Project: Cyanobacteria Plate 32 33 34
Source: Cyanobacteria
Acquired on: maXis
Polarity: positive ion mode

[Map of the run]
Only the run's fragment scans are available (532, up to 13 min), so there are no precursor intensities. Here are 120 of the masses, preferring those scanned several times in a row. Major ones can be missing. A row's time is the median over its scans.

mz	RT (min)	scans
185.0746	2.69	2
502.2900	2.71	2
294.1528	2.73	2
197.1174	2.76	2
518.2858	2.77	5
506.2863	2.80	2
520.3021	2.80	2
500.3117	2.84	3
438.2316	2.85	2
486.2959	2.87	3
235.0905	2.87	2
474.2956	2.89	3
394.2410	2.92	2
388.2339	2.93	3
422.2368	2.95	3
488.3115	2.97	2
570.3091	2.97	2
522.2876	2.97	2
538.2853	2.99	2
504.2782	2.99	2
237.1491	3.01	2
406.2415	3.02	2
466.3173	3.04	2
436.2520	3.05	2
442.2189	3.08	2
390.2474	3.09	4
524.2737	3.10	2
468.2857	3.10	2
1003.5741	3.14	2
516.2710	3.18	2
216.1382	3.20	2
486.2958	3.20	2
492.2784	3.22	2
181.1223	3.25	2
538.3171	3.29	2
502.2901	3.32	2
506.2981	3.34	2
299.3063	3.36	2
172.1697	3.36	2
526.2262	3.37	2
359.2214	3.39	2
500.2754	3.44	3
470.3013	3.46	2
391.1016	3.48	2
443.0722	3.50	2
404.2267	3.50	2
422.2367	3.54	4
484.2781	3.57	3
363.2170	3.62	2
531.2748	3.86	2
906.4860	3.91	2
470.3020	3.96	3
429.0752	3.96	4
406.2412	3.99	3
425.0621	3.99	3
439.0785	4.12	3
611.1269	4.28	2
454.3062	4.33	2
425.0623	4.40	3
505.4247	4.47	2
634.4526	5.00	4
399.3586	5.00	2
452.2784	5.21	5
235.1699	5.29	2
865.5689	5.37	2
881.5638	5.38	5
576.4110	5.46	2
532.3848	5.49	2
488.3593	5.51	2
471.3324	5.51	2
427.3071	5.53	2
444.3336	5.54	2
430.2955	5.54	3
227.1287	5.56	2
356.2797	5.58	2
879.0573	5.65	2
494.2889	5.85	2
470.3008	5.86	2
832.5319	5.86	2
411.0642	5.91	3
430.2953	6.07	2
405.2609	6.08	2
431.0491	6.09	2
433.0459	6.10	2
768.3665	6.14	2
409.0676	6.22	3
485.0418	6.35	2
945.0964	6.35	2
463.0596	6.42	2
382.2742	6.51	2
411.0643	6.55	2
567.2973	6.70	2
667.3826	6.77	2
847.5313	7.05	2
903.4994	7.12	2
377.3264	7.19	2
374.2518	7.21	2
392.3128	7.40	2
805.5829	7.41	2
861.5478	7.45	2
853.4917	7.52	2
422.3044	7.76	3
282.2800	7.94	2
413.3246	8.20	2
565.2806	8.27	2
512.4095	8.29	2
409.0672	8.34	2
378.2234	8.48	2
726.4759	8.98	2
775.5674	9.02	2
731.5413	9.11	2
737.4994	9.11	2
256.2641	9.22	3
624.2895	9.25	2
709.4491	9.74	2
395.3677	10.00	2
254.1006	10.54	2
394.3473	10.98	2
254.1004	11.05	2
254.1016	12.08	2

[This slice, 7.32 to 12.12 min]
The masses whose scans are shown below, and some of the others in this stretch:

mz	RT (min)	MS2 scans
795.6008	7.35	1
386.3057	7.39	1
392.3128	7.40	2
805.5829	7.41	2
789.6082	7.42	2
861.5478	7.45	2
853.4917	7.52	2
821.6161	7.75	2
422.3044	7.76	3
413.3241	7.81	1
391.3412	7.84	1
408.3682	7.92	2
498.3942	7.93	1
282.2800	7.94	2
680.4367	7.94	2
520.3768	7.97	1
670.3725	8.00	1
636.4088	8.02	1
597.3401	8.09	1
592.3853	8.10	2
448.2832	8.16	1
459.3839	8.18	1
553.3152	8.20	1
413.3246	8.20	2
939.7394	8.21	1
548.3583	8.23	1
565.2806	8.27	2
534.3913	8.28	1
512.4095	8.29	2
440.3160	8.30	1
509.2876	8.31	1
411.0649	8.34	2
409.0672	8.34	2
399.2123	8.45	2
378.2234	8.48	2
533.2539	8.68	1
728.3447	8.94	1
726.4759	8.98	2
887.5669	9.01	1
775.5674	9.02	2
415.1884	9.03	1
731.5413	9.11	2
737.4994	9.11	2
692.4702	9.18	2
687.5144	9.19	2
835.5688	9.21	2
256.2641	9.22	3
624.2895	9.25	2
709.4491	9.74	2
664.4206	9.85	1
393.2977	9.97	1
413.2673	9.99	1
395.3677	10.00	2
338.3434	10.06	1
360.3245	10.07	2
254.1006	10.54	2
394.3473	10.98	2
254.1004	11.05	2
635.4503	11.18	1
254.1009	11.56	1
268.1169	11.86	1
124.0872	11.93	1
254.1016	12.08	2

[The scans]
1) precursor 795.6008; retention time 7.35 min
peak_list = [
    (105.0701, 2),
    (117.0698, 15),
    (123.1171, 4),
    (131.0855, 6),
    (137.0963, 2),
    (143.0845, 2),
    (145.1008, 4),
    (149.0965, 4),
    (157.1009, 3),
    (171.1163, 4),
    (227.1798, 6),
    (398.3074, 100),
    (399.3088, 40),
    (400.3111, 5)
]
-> Low-mass fragments fit 131.0855 C10H11+, 117.0698 C9H9+.

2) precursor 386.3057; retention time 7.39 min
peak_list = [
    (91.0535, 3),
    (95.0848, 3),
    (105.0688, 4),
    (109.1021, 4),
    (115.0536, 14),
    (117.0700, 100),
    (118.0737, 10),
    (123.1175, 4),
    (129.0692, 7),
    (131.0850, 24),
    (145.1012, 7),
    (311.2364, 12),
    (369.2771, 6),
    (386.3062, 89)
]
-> The ion is C25H40NO2+.
Assigned peaks:
- 386.3062 C25H40NO2+ precursor
- 369.2771 C25H37O2+ loss of NH3
- 311.2364 C22H31O+ loss of C3H9NO
- 145.1012 C11H13+
- 131.0850 C10H11+
- 129.0692 C10H9+
- 117.0700 C9H9+
- 115.0536 C9H7+
- 109.1021 C8H13+
- 105.0688 C8H9+

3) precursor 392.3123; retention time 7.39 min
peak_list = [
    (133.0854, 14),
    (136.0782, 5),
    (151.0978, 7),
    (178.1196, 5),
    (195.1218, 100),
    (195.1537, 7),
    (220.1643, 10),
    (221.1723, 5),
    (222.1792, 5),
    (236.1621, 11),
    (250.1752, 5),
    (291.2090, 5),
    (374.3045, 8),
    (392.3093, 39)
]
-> Tentative formulas, best first: C19H42N3O5+ 0.28.

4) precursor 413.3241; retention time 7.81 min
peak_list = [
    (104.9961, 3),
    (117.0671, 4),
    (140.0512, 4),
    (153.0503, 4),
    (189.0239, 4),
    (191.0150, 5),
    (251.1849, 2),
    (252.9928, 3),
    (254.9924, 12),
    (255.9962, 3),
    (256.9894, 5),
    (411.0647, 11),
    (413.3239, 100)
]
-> The ion is C22H46NaO5+. This ion alone may not settle the call.

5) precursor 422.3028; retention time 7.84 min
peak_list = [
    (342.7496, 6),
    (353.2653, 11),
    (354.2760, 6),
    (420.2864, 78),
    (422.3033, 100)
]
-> Tentative composition C23H40N3O4+.

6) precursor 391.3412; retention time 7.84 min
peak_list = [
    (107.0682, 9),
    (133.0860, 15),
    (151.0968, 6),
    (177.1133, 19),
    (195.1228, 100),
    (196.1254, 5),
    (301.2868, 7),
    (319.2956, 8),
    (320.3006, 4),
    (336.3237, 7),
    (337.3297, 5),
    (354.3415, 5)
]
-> Tentatively 2-[2-[2-(2-tetradecoxyethoxy)ethoxy]ethoxy]ethanol, CCCCCCCCCCCCCCOCCOCCOCCOCCO or a related isomer (C22H46O5, [M+H]+). Class: Organooxygen compounds.
Assigned peaks:
- 301.2868 C22H37+
- 195.1228 C8H19O5+
- 151.0968 C6H15O4+

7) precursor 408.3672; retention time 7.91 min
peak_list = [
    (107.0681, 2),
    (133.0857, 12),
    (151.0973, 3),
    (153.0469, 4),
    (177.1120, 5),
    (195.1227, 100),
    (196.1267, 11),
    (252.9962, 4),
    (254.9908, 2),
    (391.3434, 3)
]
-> Likely formula C22H46O5 ([M+NH4]+, ion C22H50NO5+). Class: Organooxygen compounds.
Possible structures for C22H46O5 [M+NH4]+ (probability):
- 0.47 2-[2-[2-(2-tetradecoxyethoxy)ethoxy]ethoxy]ethanol, CCCCCCCCCCCCCCOCCOCCOCCOCCO
- 0.03 CCCCCCCCCCC(C)CCOCCOCCOCCOCCO (in silico)
- 0.50 not listed
Assigned peaks:
- 195.1227 C8H19O5+

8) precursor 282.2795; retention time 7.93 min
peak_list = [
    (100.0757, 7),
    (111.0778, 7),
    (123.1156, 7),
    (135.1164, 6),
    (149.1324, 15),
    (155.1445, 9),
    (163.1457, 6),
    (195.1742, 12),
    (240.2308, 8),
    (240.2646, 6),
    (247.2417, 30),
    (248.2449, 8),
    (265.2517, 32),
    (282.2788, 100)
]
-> Tentatively the lipid FA 18:1 amide (C18H35NO, [M+H]+).
Assigned peaks:
- 282.2788 C18H36NO+ precursor
- 265.2517 C18H33O+ loss of NH3
- 247.2417 C18H31+ loss of H2O + NH3
- 240.2308 C15H30NO+ loss of C3H6
- 195.1742 C13H23O+ loss of C5H13N
- 149.1324 C11H17+
- 135.1164 C10H15+
- 100.0757 C5H10NO+

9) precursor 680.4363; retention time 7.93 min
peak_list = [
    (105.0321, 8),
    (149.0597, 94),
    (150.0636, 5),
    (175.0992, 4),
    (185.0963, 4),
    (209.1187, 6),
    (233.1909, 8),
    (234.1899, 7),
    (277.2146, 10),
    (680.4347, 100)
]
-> [M+NH4]+ of C37H58O10; best candidate, uncertain: CCCCCCCCc1ccc(OCCOCCOCCOCCOCCOCCOCCOCCOC(=O)c2ccccc2)cc1.
Possible structures for C37H58O10 [M+NH4]+ (probability):
- 0.66 CCCCCCCCc1ccc(OCCOCCOCCOCCOCCOCCOCCOCCOC(=O)c2ccccc2)cc1
- 0.34 not listed
Assigned peaks:
- 680.4347 C37H62NO10+ precursor
- 277.2146 C18H29O2+
- 233.1909 C16H25O+
- 149.0597 C9H9O2+

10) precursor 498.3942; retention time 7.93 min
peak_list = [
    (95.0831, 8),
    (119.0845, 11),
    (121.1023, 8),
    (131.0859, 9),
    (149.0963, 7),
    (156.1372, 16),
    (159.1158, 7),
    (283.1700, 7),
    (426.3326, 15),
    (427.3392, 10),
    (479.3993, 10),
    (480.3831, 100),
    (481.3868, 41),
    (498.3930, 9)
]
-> Precursor loses H2O to 480.3831. Low-mass fragments fit 131.0859 C10H11+.

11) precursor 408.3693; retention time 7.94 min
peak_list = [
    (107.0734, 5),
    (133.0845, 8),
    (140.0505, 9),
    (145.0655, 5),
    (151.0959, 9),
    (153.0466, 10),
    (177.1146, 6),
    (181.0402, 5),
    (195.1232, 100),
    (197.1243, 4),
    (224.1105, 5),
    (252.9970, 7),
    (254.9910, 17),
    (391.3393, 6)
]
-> Likely formula C22H46O5 ([M+NH4]+, ion C22H50NO5+). Class: Organooxygen compounds. This scan alone may not settle the call.
Possible structures for C22H46O5 [M+NH4]+ (probability):
- 0.31 2-[2-[2-(2-tetradecoxyethoxy)ethoxy]ethoxy]ethanol, CCCCCCCCCCCCCCOCCOCCOCCOCCO
- 0.03 CCCCCCCCCCCCC(C)OCCOCCOCCOCCO (in silico)
- 0.66 not listed
Assigned peaks:
- 391.3393 C22H47O5+ loss of NH3
- 195.1232 C8H19O5+
- 151.0959 C6H15O4+

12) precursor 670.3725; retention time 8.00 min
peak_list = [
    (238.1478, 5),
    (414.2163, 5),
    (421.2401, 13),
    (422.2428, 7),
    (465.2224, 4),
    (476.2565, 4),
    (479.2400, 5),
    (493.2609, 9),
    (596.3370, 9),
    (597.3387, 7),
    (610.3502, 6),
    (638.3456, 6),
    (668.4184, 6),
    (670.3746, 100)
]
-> Precursor loses CH4O to 638.3456, C2H4O2 to 610.3502.

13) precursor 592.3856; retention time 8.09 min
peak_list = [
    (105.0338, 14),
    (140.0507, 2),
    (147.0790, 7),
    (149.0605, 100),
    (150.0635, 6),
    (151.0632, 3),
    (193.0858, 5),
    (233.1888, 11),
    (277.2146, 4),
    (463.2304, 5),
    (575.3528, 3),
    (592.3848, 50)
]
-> Likely formula C33H50O8 ([M+NH4]+, ion C33H54NO8+). Class: Benzene and substituted derivatives.
Possible structures for C33H50O8 [M+NH4]+ (probability):
- 0.16 CCCCCCCCc1ccc(OCCOCCOCCOCCOCCOCCOC(=O)c2ccccc2)cc1
- 0.15 CC(C)(C)CC(C)(C)c1ccc(OCCOCCOCCOCCOCCOCCOC(=O)c2ccccc2)cc1 (in silico)
- 0.69 not listed
Assigned peaks:
- 592.3848 C33H54NO8+ precursor
- 463.2304 C25H35O8+
- 277.2146 C18H29O2+
- 233.1888 C16H25O+
- 193.0858 C11H13O3+
- 149.0605 C9H9O2+
- 105.0338 C7H5O+

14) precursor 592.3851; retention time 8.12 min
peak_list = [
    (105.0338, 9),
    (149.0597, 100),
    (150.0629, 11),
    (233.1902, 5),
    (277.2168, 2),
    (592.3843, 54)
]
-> Likely formula C33H50O8 ([M+NH4]+, ion C33H54NO8+). Class: Benzene and substituted derivatives.
Possible structures for C33H50O8 [M+NH4]+ (probability):
- 0.16 CCCCCCCCc1ccc(OCCOCCOCCOCCOCCOCCOC(=O)c2ccccc2)cc1
- 0.15 CC(C)(C)CC(C)(C)c1ccc(OCCOCCOCCOCCOCCOCCOC(=O)c2ccccc2)cc1 (in silico)
- 0.69 not listed
Assigned peaks:
- 592.3843 C33H54NO8+ precursor
- 233.1902 C16H25O+
- 149.0597 C9H9O2+
- 105.0338 C7H5O+

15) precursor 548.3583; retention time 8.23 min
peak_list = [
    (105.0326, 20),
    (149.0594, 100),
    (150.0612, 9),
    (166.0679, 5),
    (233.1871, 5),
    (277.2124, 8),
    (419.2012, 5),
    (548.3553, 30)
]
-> Likely formula C31H46O7 ([M+NH4]+, ion C31H50NO7+). Class: Benzene and substituted derivatives.
Possible structures for C31H46O7 [M+NH4]+ (probability):
- 0.16 CC(C)(C)CC(C)(C)c1ccc(OCCOCCOCCOCCOCCOC(=O)c2ccccc2)cc1 (in silico)
- 0.14 CCCCCCCCc1ccc(OCCOCCOCCOCCOCCOC(=O)c2ccccc2)cc1
- 0.70 not listed
Assigned peaks:
- 548.3553 C31H50NO7+ precursor
- 149.0594 C9H9O2+
- 105.0326 C7H5O+

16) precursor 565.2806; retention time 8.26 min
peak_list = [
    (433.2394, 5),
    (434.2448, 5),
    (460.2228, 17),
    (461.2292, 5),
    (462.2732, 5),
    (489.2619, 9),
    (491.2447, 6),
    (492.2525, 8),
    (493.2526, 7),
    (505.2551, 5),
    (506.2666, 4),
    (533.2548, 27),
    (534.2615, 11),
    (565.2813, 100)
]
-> Likely formula C34H36N4O4 ([M+H]+, ion C34H37N4O4+). Class: Tetrapyrroles and derivatives.
Possible structures for C34H36N4O4 [M+H]+ (probability):
- 0.06 CCC1=C(C)C2=NC1=CC1=NC(=CC3=NC(=CC4=NC(=C2)C(C)=C4CCC(=O)OC)C(C(=O)OC)=C3C)C(CC)=C1C (in silico)
- 0.04 CCC1=C(C)C2=CC3=NC(=CC4=NC(=CC5=NC(=CC1=N2)C(C)=C5CC)C(C)=C4C(=O)OC)C(CCCC(=O)O)=C3C
- 0.04 C=Cc1c(C)c2cc3nc(cc4nc(cc5cc(C)c(cc1[nH]2)[nH]5)C(C)=C4CCC(=O)OC)C(CCC(=O)OC)=C3C
- 0.86 not listed
Assigned peaks:
- 565.2813 C34H37N4O4+ precursor
- 534.2615 C33H34N4O3+•
- 533.2548 C33H33N4O3+ loss of CH4O
- 492.2525 C33H34NO3+ loss of CH3N3O
- 491.2447 C31H31N4O2+ loss of C3H6O2
- 461.2292 C27H31N3O4+•
- 460.2228 C27H30N3O4+
- 433.2394 C29H29N4+

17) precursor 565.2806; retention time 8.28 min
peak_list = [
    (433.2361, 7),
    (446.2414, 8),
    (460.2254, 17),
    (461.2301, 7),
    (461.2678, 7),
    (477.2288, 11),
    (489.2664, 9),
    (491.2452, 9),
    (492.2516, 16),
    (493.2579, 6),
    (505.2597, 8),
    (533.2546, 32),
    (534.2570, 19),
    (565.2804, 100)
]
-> Likely formula C34H36N4O4 ([M+H]+, ion C34H37N4O4+). Class: Tetrapyrroles and derivatives.
Possible structures for C34H36N4O4 [M+H]+ (probability):
- 0.06 CCC1=C(C)C2=NC1=CC1=NC(=CC3=NC(=CC4=NC(=C2)C(C)=C4CCC(=O)OC)C(C(=O)OC)=C3C)C(CC)=C1C (in silico)
- 0.04 CCC1=C(C)C2=CC3=NC(=CC4=NC(=CC5=NC(=CC1=N2)C(C)=C5CC)C(C)=C4C(=O)OC)C(CCCC(=O)O)=C3C
- 0.04 C=Cc1c(C)c2cc3nc(cc4nc(cc5cc(C)c(cc1[nH]2)[nH]5)C(C)=C4CCC(=O)OC)C(CCC(=O)OC)=C3C
- 0.86 not listed
Assigned peaks:
- 565.2804 C34H37N4O4+ precursor
- 533.2546 C33H33N4O3+ loss of CH4O
- 505.2597 C32H33N4O2+ loss of C2H4O2
- 492.2516 C33H34NO3+ loss of CH3N3O
- 491.2452 C31H31N4O2+ loss of C3H6O2
- 489.2664 C32H33N4O+ loss of C2H4O3
- 477.2288 C30H29N4O2+ loss of C4H8O2
- 446.2414 C27H32N3O3+

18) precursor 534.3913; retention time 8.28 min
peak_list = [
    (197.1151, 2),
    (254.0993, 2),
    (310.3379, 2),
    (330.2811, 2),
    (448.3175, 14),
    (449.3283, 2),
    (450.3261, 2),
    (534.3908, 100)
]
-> Likely formula C33H53NO3 ([M+Na]+, ion C33H53NNaO3+). This ion alone may not settle the call.
Assigned peaks:
- 534.3908 C33H53NNaO3+ precursor
- 448.3175 C28H43NNaO2+ loss of C5H10O
- 330.2811 C22H36NO+
- 197.1151 C9H18NaO3+

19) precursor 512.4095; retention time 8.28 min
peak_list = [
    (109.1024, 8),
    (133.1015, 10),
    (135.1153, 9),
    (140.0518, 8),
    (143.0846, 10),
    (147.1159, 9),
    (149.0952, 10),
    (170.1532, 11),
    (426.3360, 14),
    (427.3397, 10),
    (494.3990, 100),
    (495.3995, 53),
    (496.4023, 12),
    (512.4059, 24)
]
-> Appears at about the same time as scan 18, and the two masses fit one molecule, C33H53NO3, as [M+Na]+ there and [M+H]+ here. So this ion is probably C33H54NO3+.
Assigned peaks:
- 512.4059 C33H54NO3+ precursor
- 494.3990 C33H52NO2+ loss of H2O
- 426.3360 C28H44NO2+ loss of C5H10O
- 170.1532 C10H20NO+
- 149.0952 C10H13O+
- 147.1159 C11H15+
- 143.0846 C11H11+
- 133.1015 C10H13+

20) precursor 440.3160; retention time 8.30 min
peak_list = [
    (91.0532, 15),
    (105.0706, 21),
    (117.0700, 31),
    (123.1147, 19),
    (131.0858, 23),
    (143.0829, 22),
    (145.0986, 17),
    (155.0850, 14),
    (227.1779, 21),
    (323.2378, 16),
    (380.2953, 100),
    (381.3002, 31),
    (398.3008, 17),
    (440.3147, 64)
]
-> The ion is C28H42NO3+.
Assigned peaks:
- 440.3147 C28H42NO3+ precursor
- 380.2953 C26H38NO+ loss of C2H4O2
- 323.2378 C23H31O+
- 227.1779 C17H23+
- 155.0850 C12H11+
- 131.0858 C10H11+
- 117.0700 C9H9+
- 105.0706 C8H9+
- 91.0532 C7H7+

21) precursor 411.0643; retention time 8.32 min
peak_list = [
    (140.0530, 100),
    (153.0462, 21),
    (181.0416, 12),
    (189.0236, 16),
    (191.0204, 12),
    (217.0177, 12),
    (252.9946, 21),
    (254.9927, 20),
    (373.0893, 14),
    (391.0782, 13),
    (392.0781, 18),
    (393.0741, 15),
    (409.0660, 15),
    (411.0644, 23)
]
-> Tentative composition C17H24Cl3N2OS+. The selected precursor is its M+2 isotope peak.

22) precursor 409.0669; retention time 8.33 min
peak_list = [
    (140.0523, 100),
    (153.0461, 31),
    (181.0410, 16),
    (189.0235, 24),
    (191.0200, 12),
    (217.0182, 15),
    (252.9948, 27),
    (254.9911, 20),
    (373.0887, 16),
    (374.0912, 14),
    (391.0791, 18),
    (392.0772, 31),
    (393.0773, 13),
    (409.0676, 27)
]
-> Tentatively Herbamide B, CC(=CC=CCC(C)C(Cl)(Cl)Cl)C(=O)NC(c1nccs1)C(C)C or a related isomer (C17H23Cl3N2OS, [M+H]+). Class: Fatty Acyls.
Possible structures for C17H23Cl3N2OS [M+H]+ (probability):
- 0.33 Herbamide B, CC(=CC=CCC(C)C(Cl)(Cl)Cl)C(=O)NC(c1nccs1)C(C)C
- 0.67 not listed
Assigned peaks:
- 409.0676 C17H24Cl3N2OS+ precursor
- 373.0887 C17H23Cl2N2OS+ loss of HCl
- 181.0410 C10H10ClO+
- 153.0461 C9H10Cl+
- 140.0523 C7H10NS+

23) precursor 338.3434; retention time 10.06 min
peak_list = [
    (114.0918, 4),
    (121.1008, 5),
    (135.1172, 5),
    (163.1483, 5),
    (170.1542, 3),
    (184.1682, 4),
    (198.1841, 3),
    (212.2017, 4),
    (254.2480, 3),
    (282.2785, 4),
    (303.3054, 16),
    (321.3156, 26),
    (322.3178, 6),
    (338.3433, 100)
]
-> [M+H]+ of FA 22:1 amide, C22H43NO.
Assigned peaks:
- 338.3433 C22H44NO+ precursor
- 321.3156 C22H41O+ loss of NH3
- 303.3054 C22H39+ loss of H2O + NH3
- 282.2785 C18H36NO+ loss of C4H8
- 254.2480 C16H32NO+ loss of C6H12
- 212.2017 C13H26NO+
- 198.1841 C12H24NO+
- 170.1542 C10H20NO+
- 163.1483 C12H19+
- 135.1172 C10H15+
- 121.1008 C9H13+
- 114.0918 C6H12NO+

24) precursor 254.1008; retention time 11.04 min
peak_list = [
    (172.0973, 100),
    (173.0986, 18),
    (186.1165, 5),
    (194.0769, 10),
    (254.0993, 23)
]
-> Likely formula C10H17NO5 ([M+Na]+, ion C10H17NNaO5+). Class: Carboxylic acids and derivatives.
Possible structures for C10H17NO5 [M+Na]+ (probability):
- 0.42 2-[acetyl(2-acetyloxyethyl)amino]ethyl acetate, CC(=O)OCCN(CCOC(C)=O)C(C)=O
- 0.04 (2-acetamido-3-acetyloxybutyl) acetate, CC(=O)NC(COC(C)=O)C(C)OC(C)=O
- 0.03 CC(=O)OCC(COC(C)=O)N(C)C(C)=O (in silico)
- 0.51 not listed
Assigned peaks:
- 254.0993 C10H17NNaO5+ precursor
- 172.0973 C8H14NO3+ loss of C2H3NaO2

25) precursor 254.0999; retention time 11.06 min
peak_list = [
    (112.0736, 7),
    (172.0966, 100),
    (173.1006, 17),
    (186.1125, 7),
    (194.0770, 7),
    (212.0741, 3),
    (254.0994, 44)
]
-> Likely formula C10H17NO5 ([M+Na]+, ion C10H17NNaO5+). Class: Carboxylic acids and derivatives.
Possible structures for C10H17NO5 [M+Na]+ (probability):
- 0.42 2-[acetyl(2-acetyloxyethyl)amino]ethyl acetate, CC(=O)OCCN(CCOC(C)=O)C(C)=O
- 0.04 (2-acetamido-3-acetyloxybutyl) acetate, CC(=O)NC(COC(C)=O)C(C)OC(C)=O
- 0.03 CC(=O)OCC(COC(C)=O)N(C)C(C)=O (in silico)
- 0.51 not listed
Assigned peaks:
- 254.0994 C10H17NNaO5+ precursor
- 186.1125 C9H16NO3+ loss of CHNaO2
- 172.0966 C8H14NO3+ loss of C2H3NaO2
- 112.0736 C4H11NNaO+

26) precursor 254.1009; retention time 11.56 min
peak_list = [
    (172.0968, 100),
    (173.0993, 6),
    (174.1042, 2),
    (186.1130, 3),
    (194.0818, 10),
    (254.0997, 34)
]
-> Likely formula C10H17NO5 ([M+Na]+, ion C10H17NNaO5+). Class: Carboxylic acids and derivatives.
Possible structures for C10H17NO5 [M+Na]+ (probability):
- 0.42 2-[acetyl(2-acetyloxyethyl)amino]ethyl acetate, CC(=O)OCCN(CCOC(C)=O)C(C)=O
- 0.04 (2-acetamido-3-acetyloxybutyl) acetate, CC(=O)NC(COC(C)=O)C(C)OC(C)=O
- 0.03 CC(=O)OCC(COC(C)=O)N(C)C(C)=O (in silico)
- 0.51 not listed
Assigned peaks:
- 254.0997 C10H17NNaO5+ precursor
- 194.0818 C10H12NO3+
- 172.0968 C8H14NO3+ loss of C2H3NaO2

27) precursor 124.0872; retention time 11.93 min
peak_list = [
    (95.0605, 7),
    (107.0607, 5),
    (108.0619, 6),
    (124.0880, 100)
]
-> Likely formula C6H9N3 ([M+H]+, ion C6H10N3+).
Possible structures for C6H9N3 [M+H]+ (probability):
- 0.10 2-methyl-5H-1,4-diazepin-6-amine, CC1=NC=C(N)CN=C1
- 0.03 5-(azetidin-2-yl)-1H-imidazole, c1ncc(C2CCN2)[nH]1
- 0.03 c1nc2c([nH]1)CCNC2
- 0.84 not listed
Assigned peaks:
- 124.0880 C6H10N3+ precursor
- 107.0607 C6H7N2+ loss of NH3
- 95.0605 C5H7N2+ loss of CH3N

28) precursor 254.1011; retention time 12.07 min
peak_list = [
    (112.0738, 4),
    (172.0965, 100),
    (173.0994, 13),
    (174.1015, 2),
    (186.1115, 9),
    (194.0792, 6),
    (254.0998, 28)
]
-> Likely formula C10H17NO5 ([M+Na]+, ion C10H17NNaO5+). Class: Carboxylic acids and derivatives.
Possible structures for C10H17NO5 [M+Na]+ (probability):
- 0.42 2-[acetyl(2-acetyloxyethyl)amino]ethyl acetate, CC(=O)OCCN(CCOC(C)=O)C(C)=O
- 0.04 (2-acetamido-3-acetyloxybutyl) acetate, CC(=O)NC(COC(C)=O)C(C)OC(C)=O
- 0.03 CC(=O)OCC(COC(C)=O)N(C)C(C)=O (in silico)
- 0.51 not listed
Assigned peaks:
- 254.0998 C10H17NNaO5+ precursor
- 194.0792 C8H13NNaO3+ loss of C2H4O2
- 186.1115 C9H16NO3+ loss of CHNaO2
- 172.0965 C8H14NO3+ loss of C2H3NaO2

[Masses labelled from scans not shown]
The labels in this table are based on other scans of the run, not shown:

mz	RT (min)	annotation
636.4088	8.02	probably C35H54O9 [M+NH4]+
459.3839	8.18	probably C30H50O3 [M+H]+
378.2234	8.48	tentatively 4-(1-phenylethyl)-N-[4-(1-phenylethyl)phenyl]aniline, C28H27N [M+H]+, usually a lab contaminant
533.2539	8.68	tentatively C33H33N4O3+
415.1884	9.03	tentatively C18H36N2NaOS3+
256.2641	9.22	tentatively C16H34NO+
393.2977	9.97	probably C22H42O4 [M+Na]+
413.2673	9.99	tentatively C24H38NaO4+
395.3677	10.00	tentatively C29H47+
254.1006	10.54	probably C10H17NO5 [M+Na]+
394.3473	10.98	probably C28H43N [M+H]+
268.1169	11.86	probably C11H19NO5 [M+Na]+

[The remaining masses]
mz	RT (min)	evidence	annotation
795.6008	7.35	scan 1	unknown
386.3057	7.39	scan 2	C25H40NO2+
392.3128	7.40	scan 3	unknown
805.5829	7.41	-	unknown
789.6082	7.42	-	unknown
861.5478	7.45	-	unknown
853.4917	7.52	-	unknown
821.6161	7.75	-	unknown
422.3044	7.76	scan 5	tentatively C23H40N3O4+
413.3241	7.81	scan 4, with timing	probably [M+Na]+ of the molecule that gives 391.3412 (C22H46O5), usually a lab contaminant
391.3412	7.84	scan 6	tentatively 2-[2-[2-(2-tetradecoxyethoxy)ethoxy]ethoxy]ethanol or an isomer, C22H46O5 [M+H]+, usually a lab contaminant
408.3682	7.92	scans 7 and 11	probably C22H46O5 [M+NH4]+
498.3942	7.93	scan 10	unknown
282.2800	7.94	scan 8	tentatively FA 18:1 amide, C18H35NO [M+H]+, usually a lab contaminant
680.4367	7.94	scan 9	tentatively CCCCCCCCc1ccc(OCCOCCOCCOCCOCCOCCOCCOCCOC(=O)c2ccccc2)cc1, C37H58O10 [M+NH4]+, usually a lab contaminant
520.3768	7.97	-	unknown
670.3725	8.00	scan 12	unknown
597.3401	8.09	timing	probably [M+Na]+ of the molecule that gives 592.3853 (C33H50O8)
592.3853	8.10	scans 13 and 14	probably C33H50O8 [M+NH4]+
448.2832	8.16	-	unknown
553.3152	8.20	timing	probably [M+Na]+ of the molecule that gives 548.3583 (C31H46O7)
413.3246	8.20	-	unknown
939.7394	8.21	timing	probably [2M+Na]+ of the molecule that gives 459.3839 (C30H50O3)
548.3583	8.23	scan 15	probably C31H46O7 [M+NH4]+
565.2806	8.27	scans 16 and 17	probably C34H36N4O4 [M+H]+
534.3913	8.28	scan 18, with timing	probably [M+Na]+ of the molecule that gives 512.4095 (C33H53NO3)
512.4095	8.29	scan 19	probably C33H53NO3 [M+H]+
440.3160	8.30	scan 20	C28H42NO3+
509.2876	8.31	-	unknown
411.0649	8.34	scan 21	perhaps an isotope peak of C17H24Cl3N2OS+
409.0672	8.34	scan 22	tentatively Herbamide B or an isomer, C17H23Cl3N2OS [M+H]+
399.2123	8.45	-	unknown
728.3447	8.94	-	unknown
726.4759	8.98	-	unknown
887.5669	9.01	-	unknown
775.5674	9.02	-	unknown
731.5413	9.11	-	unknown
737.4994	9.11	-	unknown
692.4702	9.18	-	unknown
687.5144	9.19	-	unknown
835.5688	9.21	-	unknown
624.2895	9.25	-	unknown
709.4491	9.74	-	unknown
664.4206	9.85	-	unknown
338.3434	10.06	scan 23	FA 22:1 amide, C22H43NO [M+H]+, usually a lab contaminant
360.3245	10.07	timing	probably [M+Na]+ of the molecule that gives 338.3434 (FA 22:1 amide), usually a lab contaminant
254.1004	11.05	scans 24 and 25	probably C10H17NO5 [M+Na]+
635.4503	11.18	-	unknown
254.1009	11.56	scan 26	probably C10H17NO5 [M+Na]+
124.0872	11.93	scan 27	probably C6H9N3 [M+H]+
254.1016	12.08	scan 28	probably C10H17NO5 [M+Na]+

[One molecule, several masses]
- At 7.84 min, 2 masses probably come from one molecule, tentatively 2-[2-[2-(2-tetradecoxyethoxy)ethoxy]ethoxy]ethanol or an isomer (C22H46O5), usually a lab contaminant: 391.3412 [M+H]+ and 413.3241 [M+Na]+.
- At 8.10 min, 2 masses probably come from one molecule, C33H50O8: 592.3853 [M+NH4]+ and 597.3401 [M+Na]+.
- At 8.18 min, 2 masses probably come from one molecule, C30H50O3: 459.3839 [M+H]+ and 939.7394 [2M+Na]+.
- At 8.23 min, 2 masses probably come from one molecule, C31H46O7: 548.3583 [M+NH4]+ and 553.3152 [M+Na]+.
- At 8.29 min, 2 masses probably come from one molecule, C33H53NO3: 512.4095 [M+H]+ and 534.3913 [M+Na]+.
- At 10.06 min, 2 masses probably come from one molecule, FA 22:1 amide (C22H43NO), usually a lab contaminant: 338.3434 [M+H]+ and 360.3245 [M+Na]+.